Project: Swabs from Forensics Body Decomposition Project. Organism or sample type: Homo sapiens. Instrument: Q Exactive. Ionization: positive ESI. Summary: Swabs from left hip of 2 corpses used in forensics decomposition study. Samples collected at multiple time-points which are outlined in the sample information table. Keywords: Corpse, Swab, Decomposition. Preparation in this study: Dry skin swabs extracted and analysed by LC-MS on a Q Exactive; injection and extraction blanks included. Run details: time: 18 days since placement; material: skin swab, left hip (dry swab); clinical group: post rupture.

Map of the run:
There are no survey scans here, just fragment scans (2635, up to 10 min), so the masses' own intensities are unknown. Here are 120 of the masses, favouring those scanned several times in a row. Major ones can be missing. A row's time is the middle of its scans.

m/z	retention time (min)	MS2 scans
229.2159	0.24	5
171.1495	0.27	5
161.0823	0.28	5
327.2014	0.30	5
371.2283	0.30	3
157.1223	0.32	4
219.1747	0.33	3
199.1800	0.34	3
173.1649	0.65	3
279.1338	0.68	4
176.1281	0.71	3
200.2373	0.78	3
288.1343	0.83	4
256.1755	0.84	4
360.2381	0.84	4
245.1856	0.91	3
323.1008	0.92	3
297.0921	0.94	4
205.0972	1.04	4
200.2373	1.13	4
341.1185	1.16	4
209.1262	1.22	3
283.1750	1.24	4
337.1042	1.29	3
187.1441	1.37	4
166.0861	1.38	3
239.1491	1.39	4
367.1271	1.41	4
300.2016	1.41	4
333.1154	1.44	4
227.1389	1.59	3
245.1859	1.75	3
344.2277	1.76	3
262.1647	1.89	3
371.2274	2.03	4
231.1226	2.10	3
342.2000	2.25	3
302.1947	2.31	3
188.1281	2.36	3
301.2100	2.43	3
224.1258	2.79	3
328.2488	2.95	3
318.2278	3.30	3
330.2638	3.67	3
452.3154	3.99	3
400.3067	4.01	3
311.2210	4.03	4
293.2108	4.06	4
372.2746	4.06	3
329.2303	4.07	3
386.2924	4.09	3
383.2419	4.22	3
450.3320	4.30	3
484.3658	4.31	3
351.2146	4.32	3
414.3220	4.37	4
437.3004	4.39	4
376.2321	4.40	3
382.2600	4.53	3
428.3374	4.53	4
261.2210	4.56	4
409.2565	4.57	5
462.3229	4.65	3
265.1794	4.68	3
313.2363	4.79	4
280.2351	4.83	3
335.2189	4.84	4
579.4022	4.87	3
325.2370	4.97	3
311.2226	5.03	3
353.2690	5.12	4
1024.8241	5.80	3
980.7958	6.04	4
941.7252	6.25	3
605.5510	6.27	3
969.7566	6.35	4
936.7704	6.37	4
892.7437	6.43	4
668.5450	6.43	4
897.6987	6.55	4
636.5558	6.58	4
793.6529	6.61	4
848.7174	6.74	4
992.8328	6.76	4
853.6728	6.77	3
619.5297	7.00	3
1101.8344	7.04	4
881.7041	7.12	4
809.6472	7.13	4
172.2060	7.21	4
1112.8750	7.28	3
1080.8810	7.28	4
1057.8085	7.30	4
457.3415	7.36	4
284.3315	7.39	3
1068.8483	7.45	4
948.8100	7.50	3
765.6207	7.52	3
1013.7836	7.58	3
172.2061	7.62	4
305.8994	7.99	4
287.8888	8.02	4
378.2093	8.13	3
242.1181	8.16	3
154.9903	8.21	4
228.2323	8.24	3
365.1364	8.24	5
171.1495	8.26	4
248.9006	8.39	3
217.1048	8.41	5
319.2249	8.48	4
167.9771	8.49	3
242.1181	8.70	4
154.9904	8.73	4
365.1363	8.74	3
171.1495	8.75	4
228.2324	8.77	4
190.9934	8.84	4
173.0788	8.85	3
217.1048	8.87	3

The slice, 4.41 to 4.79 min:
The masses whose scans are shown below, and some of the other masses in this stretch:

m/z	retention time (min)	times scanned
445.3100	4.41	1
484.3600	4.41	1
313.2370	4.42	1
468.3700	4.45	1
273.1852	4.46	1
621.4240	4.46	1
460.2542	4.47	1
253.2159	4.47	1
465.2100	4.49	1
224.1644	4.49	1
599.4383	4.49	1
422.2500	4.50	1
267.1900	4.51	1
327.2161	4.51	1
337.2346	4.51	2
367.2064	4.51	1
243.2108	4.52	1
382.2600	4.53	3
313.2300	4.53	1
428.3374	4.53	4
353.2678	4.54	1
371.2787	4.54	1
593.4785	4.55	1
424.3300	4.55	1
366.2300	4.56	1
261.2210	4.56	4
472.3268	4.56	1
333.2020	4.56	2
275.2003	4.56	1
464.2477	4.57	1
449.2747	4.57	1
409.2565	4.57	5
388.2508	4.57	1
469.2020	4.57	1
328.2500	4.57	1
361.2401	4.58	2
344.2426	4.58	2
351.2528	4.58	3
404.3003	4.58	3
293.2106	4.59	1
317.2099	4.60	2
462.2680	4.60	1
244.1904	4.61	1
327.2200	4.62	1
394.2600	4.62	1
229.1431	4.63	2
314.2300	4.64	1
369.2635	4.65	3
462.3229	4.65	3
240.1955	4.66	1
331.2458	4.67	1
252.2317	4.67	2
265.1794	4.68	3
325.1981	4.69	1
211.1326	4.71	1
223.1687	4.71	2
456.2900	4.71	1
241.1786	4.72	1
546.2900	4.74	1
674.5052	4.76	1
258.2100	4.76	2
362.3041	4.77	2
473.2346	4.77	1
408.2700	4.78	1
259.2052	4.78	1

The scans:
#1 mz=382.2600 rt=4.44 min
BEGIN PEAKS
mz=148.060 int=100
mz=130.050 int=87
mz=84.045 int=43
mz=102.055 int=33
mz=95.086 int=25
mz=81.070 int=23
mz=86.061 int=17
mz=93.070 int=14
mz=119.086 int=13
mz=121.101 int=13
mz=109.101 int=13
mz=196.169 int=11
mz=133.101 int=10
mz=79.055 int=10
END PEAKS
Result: Ion C21H36NO5+, likely [M+H]+ of C21H35NO5; structure open. (p = 0.93).
Peak assignments:
  79.055: C6H7+
  81.070: C6H9+
  84.045: C4H6NO+
  86.061: C4H8NO+
  93.070: C7H9+
  95.086: C7H11+
  102.055: C4H8NO2+
  109.101: C8H13+
  119.086: C9H11+
  130.050: C5H8NO3+
  133.101: C10H13+
  148.060: C5H10NO4+
  196.169: C12H22NO+

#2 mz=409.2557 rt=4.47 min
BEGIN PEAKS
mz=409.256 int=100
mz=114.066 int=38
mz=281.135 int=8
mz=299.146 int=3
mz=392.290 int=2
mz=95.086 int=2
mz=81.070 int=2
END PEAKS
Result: Small ions: 114.066 C4H8N3O+. Candidate ion formulas, none certain: C19H33N6O4+ 0.08.

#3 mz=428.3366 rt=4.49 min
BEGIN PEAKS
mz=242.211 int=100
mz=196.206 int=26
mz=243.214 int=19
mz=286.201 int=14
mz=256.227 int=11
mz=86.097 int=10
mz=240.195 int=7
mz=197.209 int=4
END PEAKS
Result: Ion formula probably C24H46NO5+. This scan alone may not settle the call. (p = 0.86).
Peak assignments:
  86.097: C5H12N+
  196.206: C13H26N+
  240.195: C14H26NO2+
  242.211: C14H28NO2+
  256.227: C15H30NO2+
  286.201: C15H28NO4+

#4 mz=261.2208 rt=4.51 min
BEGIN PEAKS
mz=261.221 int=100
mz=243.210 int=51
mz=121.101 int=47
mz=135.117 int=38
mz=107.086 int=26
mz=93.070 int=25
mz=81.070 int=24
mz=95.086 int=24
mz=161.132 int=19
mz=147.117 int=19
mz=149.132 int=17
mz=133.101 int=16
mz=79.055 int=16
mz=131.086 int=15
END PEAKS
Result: Composition C18H29O+; not identified further. (p = 1.00).
Peak assignments:
  79.055: C6H7+
  81.070: C6H9+
  93.070: C7H9+
  95.086: C7H11+
  107.086: C8H11+
  131.086: C10H11+
  133.101: C10H13+
  135.117: C10H15+
  147.117: C11H15+
  149.132: C11H17+
  161.132: C12H17+
  243.210: C18H27+ loss of H2O
  261.221: C18H29O+ precursor

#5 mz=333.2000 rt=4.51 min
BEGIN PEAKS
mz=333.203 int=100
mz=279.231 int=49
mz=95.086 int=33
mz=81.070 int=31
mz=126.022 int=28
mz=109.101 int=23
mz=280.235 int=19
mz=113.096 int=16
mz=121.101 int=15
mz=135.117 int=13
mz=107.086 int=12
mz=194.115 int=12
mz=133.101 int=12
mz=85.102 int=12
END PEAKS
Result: Small ions: 135.117 C10H15+, 133.101 C10H13+, 113.096 C7H13O+, 109.101 C8H13+, 107.086 C8H11+, 95.086 C7H11+, 85.102 C6H13+, 81.070 C6H9+.

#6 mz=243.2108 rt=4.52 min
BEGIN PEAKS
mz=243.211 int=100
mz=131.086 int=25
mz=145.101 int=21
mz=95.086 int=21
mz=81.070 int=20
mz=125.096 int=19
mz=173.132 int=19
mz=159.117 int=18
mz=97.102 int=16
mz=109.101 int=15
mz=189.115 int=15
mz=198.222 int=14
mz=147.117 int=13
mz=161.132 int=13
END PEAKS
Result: Small ions: 173.132 C13H17+, 161.132 C12H17+, 159.117 C12H15+, 147.117 C11H15+, 145.101 C11H13+, 131.086 C10H11+, 109.101 C8H13+, 97.102 C7H13+, 95.086 C7H11+, 81.070 C6H9+.

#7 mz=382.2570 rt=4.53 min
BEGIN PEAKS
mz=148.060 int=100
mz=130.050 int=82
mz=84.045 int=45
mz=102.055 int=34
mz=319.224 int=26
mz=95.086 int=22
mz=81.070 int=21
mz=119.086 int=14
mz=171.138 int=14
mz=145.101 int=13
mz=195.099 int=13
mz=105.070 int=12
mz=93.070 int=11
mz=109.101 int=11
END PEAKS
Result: Ion C21H36NO5+, likely [M+H]+ of C21H35NO5; structure open. (p = 0.92).
Peak assignments:
  81.070: C6H9+
  84.045: C4H6NO+
  93.070: C7H9+
  95.086: C7H11+
  102.055: C4H8NO2+
  105.070: C8H9+
  109.101: C8H13+
  119.086: C9H11+
  130.050: C5H8NO3+
  145.101: C11H13+
  148.060: C5H10NO4+
  171.138: C10H19O2+

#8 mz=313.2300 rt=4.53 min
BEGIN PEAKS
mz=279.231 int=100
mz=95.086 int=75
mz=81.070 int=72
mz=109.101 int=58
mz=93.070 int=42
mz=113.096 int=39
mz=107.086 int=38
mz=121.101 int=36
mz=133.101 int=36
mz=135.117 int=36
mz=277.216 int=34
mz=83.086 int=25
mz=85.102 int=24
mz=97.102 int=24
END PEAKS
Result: Small ions: 135.117 C10H15+, 113.096 C7H13O+, 109.101 C8H13+, 107.086 C8H11+, 97.102 C7H13+, 95.086 C7H11+, 93.070 C7H9+, 85.102 C6H13+, 83.086 C6H11+, 81.070 C6H9+.

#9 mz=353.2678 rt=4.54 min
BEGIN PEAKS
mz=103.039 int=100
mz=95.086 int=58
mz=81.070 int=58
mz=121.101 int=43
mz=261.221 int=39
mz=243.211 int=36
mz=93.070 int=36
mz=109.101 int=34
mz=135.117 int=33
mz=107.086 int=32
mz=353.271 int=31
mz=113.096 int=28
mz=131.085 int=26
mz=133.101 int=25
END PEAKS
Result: Composition C21H37O4+; not identified further. (p = 1.00).
Peak assignments:
  81.070: C6H9+
  93.070: C7H9+
  95.086: C7H11+
  103.039: C4H7O3+
  107.086: C8H11+
  109.101: C8H13+
  113.096: C7H13O+
  131.085: C10H11+
  133.101: C10H13+
  135.117: C10H15+
  243.211: C18H27+
  261.221: C18H29O+ loss of C3H8O3
  353.271: C21H37O4+ precursor

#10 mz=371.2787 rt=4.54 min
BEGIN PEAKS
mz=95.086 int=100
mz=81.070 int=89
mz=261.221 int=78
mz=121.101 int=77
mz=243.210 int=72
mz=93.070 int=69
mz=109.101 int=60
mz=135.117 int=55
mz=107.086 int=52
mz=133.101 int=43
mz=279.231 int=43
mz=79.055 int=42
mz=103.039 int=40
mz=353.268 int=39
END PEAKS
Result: Mass differences fit H2O to 353.268. Small ions: 135.117 C10H15+, 133.101 C10H13+, 109.101 C8H13+, 107.086 C8H11+, 103.039 C4H7O3+, 95.086 C7H11+, 93.070 C7H9+, 81.070 C6H9+, 79.055 C6H7+.

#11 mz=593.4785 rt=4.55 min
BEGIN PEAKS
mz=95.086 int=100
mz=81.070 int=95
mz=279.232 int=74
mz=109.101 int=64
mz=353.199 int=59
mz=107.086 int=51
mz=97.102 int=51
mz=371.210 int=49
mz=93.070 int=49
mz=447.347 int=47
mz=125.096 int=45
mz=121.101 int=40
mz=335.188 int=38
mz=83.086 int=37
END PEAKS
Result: Ion formula probably C36H65O6+. (p = 0.78).
Peak assignments:
  81.070: C6H9+
  83.086: C6H11+
  93.070: C7H9+
  95.086: C7H11+
  97.102: C7H13+
  107.086: C8H11+
  109.101: C8H13+
  125.096: C8H13O+
  279.232: C18H31O2+
  447.347: C28H47O4+

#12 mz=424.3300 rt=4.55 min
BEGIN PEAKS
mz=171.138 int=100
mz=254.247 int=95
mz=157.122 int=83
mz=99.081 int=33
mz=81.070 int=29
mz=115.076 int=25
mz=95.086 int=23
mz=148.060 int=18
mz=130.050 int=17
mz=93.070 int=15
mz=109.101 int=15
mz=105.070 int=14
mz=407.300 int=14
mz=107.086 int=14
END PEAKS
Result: Small ions: 130.050 C5H8NO3+, 115.076 C6H11O2+, 109.101 C8H13+, 107.086 C8H11+, 105.070 C8H9+, 99.081 C6H11O+, 95.086 C7H11+, 93.070 C7H9+, 81.070 C6H9+.

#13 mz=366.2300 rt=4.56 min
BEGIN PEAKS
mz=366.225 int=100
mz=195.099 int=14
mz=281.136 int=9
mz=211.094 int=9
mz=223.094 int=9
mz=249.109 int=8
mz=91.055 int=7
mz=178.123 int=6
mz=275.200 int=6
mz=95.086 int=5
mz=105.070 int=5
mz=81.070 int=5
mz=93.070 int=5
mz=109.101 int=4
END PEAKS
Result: Small ions: 109.101 C8H13+, 105.070 C8H9+, 95.086 C7H11+, 93.070 C7H9+, 91.055 C7H7+, 81.070 C6H9+. Possible markers: 91.055 (benzyl or tropylium).

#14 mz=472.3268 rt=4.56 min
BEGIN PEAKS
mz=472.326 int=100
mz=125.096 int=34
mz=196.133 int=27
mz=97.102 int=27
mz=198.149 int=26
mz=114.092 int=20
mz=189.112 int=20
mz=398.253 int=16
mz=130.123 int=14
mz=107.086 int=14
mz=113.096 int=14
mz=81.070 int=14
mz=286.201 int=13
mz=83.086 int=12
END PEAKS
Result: Ion formula probably C25H46NO7+. (p = 0.90).
Peak assignments:
  81.070: C6H9+
  83.086: C6H11+
  97.102: C7H13+
  107.086: C8H11+
  113.096: C7H13O+
  114.092: C6H12NO+
  125.096: C8H13O+
  130.123: C7H16NO+
  189.112: C9H17O4+
  196.133: C11H18NO2+
  198.149: C11H20NO2+
  286.201: C15H28NO4+
  398.253: C21H36NO6+ loss of C4H10O
  472.326: C25H46NO7+ precursor

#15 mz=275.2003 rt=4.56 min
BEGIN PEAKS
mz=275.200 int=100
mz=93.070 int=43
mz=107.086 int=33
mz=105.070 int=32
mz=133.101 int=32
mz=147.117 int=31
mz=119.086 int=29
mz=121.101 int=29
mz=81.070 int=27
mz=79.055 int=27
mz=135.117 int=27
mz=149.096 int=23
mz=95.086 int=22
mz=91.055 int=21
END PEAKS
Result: Composition C18H27O2+; not identified further. (p = 1.00). Likely class: Fatty Acyls.
Peak assignments:
  79.055: C6H7+
  81.070: C6H9+
  91.055: C7H7+
  93.070: C7H9+
  95.086: C7H11+
  105.070: C8H9+
  107.086: C8H11+
  119.086: C9H11+
  133.101: C10H13+
  135.117: C10H15+
  147.117: C11H15+
  149.096: C10H13O+
  275.200: C18H27O2+ precursor

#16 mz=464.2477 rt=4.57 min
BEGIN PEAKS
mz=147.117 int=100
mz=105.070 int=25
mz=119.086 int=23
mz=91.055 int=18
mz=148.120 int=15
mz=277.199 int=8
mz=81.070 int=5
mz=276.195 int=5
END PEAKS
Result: Ion C21H38NO10+, likely [M+NH4]+ of C21H34O10; structure open. (p = 0.93). Likely class: Carboxylic acids and derivatives.
Peak assignments:
  81.070: C6H9+
  91.055: C7H7+
  105.070: C8H9+
  119.086: C9H11+
  147.117: C11H15+

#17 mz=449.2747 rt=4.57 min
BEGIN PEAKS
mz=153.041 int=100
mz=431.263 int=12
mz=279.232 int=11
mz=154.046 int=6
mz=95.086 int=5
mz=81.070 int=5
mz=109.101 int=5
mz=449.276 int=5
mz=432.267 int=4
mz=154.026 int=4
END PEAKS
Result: Small ions: 95.086 C7H11+. Candidate ion formulas, none certain: C23H37N4O5+ 0.24.

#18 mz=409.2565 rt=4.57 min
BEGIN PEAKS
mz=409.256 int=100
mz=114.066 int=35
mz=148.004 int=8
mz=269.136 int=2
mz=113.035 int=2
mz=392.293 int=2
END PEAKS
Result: Ion formula probably C21H38NaO6+. Another ion of the same compound would help confirm this.

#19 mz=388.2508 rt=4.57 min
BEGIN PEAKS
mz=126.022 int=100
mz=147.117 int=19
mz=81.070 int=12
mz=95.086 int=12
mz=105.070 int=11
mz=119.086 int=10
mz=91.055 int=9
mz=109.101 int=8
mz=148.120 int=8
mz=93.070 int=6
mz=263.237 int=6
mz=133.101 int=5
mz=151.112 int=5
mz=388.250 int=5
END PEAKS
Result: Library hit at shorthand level: FA 18:2 amide of taurine | C20H37NO4S | [M+H]+. The chain is known only by its carbons and double bonds.
Peak assignments:
  81.070: C6H9+
  91.055: C7H7+
  93.070: C7H9+
  95.086: C7H11+
  105.070: C8H9+
  109.101: C8H13+
  119.086: C9H11+
  126.022: C2H8NO3S+
  133.101: C10H13+
  147.117: C11H15+
  263.237: C18H31O+
  388.250: C20H38NO4S+ precursor

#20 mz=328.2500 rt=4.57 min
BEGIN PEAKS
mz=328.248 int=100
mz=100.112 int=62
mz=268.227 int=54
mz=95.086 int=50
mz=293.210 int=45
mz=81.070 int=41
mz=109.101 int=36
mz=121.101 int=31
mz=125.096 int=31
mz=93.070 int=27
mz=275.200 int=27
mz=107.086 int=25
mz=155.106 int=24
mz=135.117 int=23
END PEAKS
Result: Composition C18H34NO4+; not identified further. (p = 1.00).
Peak assignments:
  81.070: C6H9+
  93.070: C7H9+
  95.086: C7H11+
  100.112: C6H14N+
  107.086: C8H11+
  109.101: C8H13+
  125.096: C8H13O+
  135.117: C10H15+
  155.106: C9H15O2+
  268.227: C16H30NO2+ loss of C2H4O2
  275.200: C18H27O2+ loss of 2 H2O + NH3
  328.248: C18H34NO4+ precursor

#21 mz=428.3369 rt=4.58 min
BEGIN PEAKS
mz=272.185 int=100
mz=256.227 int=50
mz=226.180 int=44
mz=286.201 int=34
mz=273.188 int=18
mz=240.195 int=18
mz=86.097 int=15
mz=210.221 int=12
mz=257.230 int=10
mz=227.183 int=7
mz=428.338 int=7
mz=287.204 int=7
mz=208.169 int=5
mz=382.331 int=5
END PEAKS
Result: Composition C24H46NO5+; not identified further. (p = 0.93).
Peak assignments:
  86.097: C5H12N+
  208.169: C13H22NO+
  210.221: C14H28N+
  226.180: C13H24NO2+
  240.195: C14H26NO2+
  256.227: C15H30NO2+
  272.185: C14H26NO4+
  286.201: C15H28NO4+
  382.331: C23H44NO3+ loss of CH2O2
  428.338: C24H46NO5+ precursor

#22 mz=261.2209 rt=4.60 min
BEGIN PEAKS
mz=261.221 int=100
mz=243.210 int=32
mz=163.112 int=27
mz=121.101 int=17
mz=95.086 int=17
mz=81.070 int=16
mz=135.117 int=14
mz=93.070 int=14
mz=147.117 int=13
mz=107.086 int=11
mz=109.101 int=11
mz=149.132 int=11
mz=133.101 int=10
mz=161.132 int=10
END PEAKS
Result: Composition C18H29O+; not identified further. (p = 1.00).
Peak assignments:
  81.070: C6H9+
  93.070: C7H9+
  95.086: C7H11+
  107.086: C8H11+
  109.101: C8H13+
  133.101: C10H13+
  135.117: C10H15+
  147.117: C11H15+
  149.132: C11H17+
  161.132: C12H17+
  163.112: C11H15O+ loss of C7H14
  243.210: C18H27+ loss of H2O
  261.221: C18H29O+ precursor

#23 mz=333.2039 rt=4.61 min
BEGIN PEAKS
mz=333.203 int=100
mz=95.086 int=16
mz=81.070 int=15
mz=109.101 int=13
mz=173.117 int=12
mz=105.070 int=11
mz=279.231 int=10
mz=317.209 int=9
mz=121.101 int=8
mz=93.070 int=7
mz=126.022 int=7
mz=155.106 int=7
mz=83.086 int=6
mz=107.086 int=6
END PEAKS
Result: Composition C18H30NaO4+; not identified further. Another ion of the same compound would help confirm this. (p = 0.97).
Peak assignments:
  81.070: C6H9+
  83.086: C6H11+
  93.070: C7H9+
  95.086: C7H11+
  105.070: C8H9+
  107.086: C8H11+
  109.101: C8H13+
  155.106: C9H15O2+
  173.117: C9H17O3+
  333.203: C18H30NaO4+ precursor

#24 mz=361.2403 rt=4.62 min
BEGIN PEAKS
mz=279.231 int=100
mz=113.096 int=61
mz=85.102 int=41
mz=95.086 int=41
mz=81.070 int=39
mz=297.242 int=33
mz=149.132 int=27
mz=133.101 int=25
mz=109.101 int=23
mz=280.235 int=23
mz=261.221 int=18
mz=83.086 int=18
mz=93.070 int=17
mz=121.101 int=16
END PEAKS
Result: Best formula C19H36O4S as [M+H]+; not identified further.
Peak assignments:
  81.070: C6H9+
  83.086: C6H11+
  85.102: C6H13+
  93.070: C7H9+
  95.086: C7H11+
  109.101: C8H13+
  113.096: C7H13O+
  133.101: C10H13+
  149.132: C11H17+
  261.221: C18H29O+
  279.231: C18H31O2+
  297.242: C18H33O3+ loss of CH4OS

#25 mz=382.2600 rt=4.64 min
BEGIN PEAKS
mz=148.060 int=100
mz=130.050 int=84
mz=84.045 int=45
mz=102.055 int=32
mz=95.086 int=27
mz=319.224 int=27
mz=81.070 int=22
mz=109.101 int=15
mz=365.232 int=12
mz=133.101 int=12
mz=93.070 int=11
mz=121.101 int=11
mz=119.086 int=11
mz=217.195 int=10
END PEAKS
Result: Ion C21H36NO5+, likely [M+H]+ of C21H35NO5; structure open. (p = 0.93).
Peak assignments:
  81.070: C6H9+
  84.045: C4H6NO+
  93.070: C7H9+
  95.086: C7H11+
  102.055: C4H8NO2+
  109.101: C8H13+
  119.086: C9H11+
  130.050: C5H8NO3+
  133.101: C10H13+
  148.060: C5H10NO4+
  217.195: C16H25+
  365.232: C21H33O5+ loss of NH3

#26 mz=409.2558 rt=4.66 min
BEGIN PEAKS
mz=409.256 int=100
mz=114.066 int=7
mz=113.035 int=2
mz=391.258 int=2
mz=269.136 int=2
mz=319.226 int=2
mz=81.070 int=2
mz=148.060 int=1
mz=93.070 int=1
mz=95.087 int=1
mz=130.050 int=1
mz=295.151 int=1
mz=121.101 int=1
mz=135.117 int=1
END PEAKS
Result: Composition C21H38NaO6+; not identified further. Another ion of the same compound would help confirm this.

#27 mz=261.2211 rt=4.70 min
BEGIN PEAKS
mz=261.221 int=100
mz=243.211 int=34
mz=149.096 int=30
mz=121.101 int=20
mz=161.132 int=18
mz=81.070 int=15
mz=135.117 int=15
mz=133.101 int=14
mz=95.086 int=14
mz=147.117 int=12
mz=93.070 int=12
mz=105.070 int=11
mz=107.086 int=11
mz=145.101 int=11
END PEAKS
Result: Composition C18H29O+; not identified further. (p = 1.00). Likely class: Fatty Acyls.
Peak assignments:
  81.070: C6H9+
  93.070: C7H9+
  95.086: C7H11+
  105.070: C8H9+
  107.086: C8H11+
  133.101: C10H13+
  135.117: C10H15+
  145.101: C11H13+
  147.117: C11H15+
  149.096: C10H13O+
  161.132: C12H17+
  243.211: C18H27+ loss of H2O
  261.221: C18H29O+ precursor

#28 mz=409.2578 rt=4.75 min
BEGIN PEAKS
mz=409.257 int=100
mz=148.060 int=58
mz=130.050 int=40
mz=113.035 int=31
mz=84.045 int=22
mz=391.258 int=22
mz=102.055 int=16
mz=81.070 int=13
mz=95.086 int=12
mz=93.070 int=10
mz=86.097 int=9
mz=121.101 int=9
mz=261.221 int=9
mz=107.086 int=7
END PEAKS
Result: Small ions: 130.050 C5H8NO3+, 113.035 C4H5N2O2+, 107.086 C8H11+, 102.055 C4H8NO2+, 95.086 C7H11+, 93.070 C7H9+, 86.097 C5H12N+, 84.045 C4H6NO+, 81.070 C6H9+. Possible markers: 86.097 (leucine or isoleucine immonium), 84.045 (glutamate or glutamine fragment).

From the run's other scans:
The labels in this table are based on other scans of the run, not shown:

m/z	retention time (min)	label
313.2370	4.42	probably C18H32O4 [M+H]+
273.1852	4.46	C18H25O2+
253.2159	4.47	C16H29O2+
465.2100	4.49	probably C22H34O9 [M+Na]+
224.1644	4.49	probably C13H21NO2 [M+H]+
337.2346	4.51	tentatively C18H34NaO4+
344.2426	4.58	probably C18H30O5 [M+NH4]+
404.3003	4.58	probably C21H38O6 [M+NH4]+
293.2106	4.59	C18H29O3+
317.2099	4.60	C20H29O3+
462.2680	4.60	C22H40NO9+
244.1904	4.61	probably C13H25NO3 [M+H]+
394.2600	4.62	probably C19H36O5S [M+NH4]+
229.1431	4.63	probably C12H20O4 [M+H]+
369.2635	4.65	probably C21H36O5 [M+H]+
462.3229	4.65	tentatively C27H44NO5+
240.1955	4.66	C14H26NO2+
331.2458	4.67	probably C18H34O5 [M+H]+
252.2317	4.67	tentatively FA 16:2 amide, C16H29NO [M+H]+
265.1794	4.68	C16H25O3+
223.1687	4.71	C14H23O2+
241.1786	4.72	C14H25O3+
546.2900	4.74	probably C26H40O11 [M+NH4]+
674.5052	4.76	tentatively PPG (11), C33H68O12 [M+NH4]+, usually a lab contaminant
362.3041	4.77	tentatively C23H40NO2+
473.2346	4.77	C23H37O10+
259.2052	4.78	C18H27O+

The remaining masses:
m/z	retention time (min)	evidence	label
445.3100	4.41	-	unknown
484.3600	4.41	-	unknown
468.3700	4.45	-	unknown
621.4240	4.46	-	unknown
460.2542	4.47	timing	probably [M+NH4]+ of the molecule that gives 465.2100 (C22H34O9)
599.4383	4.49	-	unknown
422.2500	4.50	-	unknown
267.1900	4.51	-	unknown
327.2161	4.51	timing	probably [M+H]+ of the molecule that gives 344.2426 (C18H30O5)
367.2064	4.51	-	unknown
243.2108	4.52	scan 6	unknown
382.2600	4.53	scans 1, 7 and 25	probably C21H35NO5 [M+H]+
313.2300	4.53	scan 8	unknown
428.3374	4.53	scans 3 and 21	tentatively C24H46NO5+
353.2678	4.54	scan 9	C21H37O4+
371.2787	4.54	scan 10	unknown
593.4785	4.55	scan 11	tentatively C36H65O6+
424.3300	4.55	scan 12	unknown
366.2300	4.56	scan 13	unknown
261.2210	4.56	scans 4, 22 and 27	C18H29O+
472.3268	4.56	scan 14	tentatively C25H46NO7+
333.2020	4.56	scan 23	probably C18H30NaO4+
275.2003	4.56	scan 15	C18H27O2+
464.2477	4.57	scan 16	probably C21H34O10 [M+NH4]+
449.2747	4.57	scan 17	unknown
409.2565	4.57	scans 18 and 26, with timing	probably [M+Na]+ of the molecule that gives 404.3003 (C21H38O6)
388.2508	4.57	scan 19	putatively FA 18:2 amide of taurine, C20H37NO4S [M+H]+
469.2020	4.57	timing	probably [M+Na]+ of the molecule that gives 464.2477 (C21H34O10)
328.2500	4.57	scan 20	C18H34NO4+
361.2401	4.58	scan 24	probably C19H36O4S [M+H]+
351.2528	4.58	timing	probably [M+H-H2O]+ of the molecule that gives 369.2635 (C21H36O5)
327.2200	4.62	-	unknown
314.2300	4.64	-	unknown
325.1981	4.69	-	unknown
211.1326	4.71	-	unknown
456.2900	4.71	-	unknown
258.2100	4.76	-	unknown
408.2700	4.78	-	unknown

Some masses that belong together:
- At 4.49 min, 2 masses probably come from one molecule, C22H34O9: 465.2100 [M+Na]+ and 460.2542 [M+NH4]+.
- At 4.57 min, 2 masses probably come from one molecule, C21H34O10: 464.2477 [M+NH4]+ and 469.2020 [M+Na]+.
- At 4.58 min, 2 masses probably come from one molecule, C18H30O5: 344.2426 [M+NH4]+ and 327.2161 [M+H]+.
- At 4.58 min, 2 masses probably come from one molecule, C21H38O6: 404.3003 [M+NH4]+ and 409.2565 [M+Na]+.
- At 4.65 min, 2 masses probably come from one molecule, C21H36O5: 369.2635 [M+H]+ and 351.2528 [M+H-H2O]+.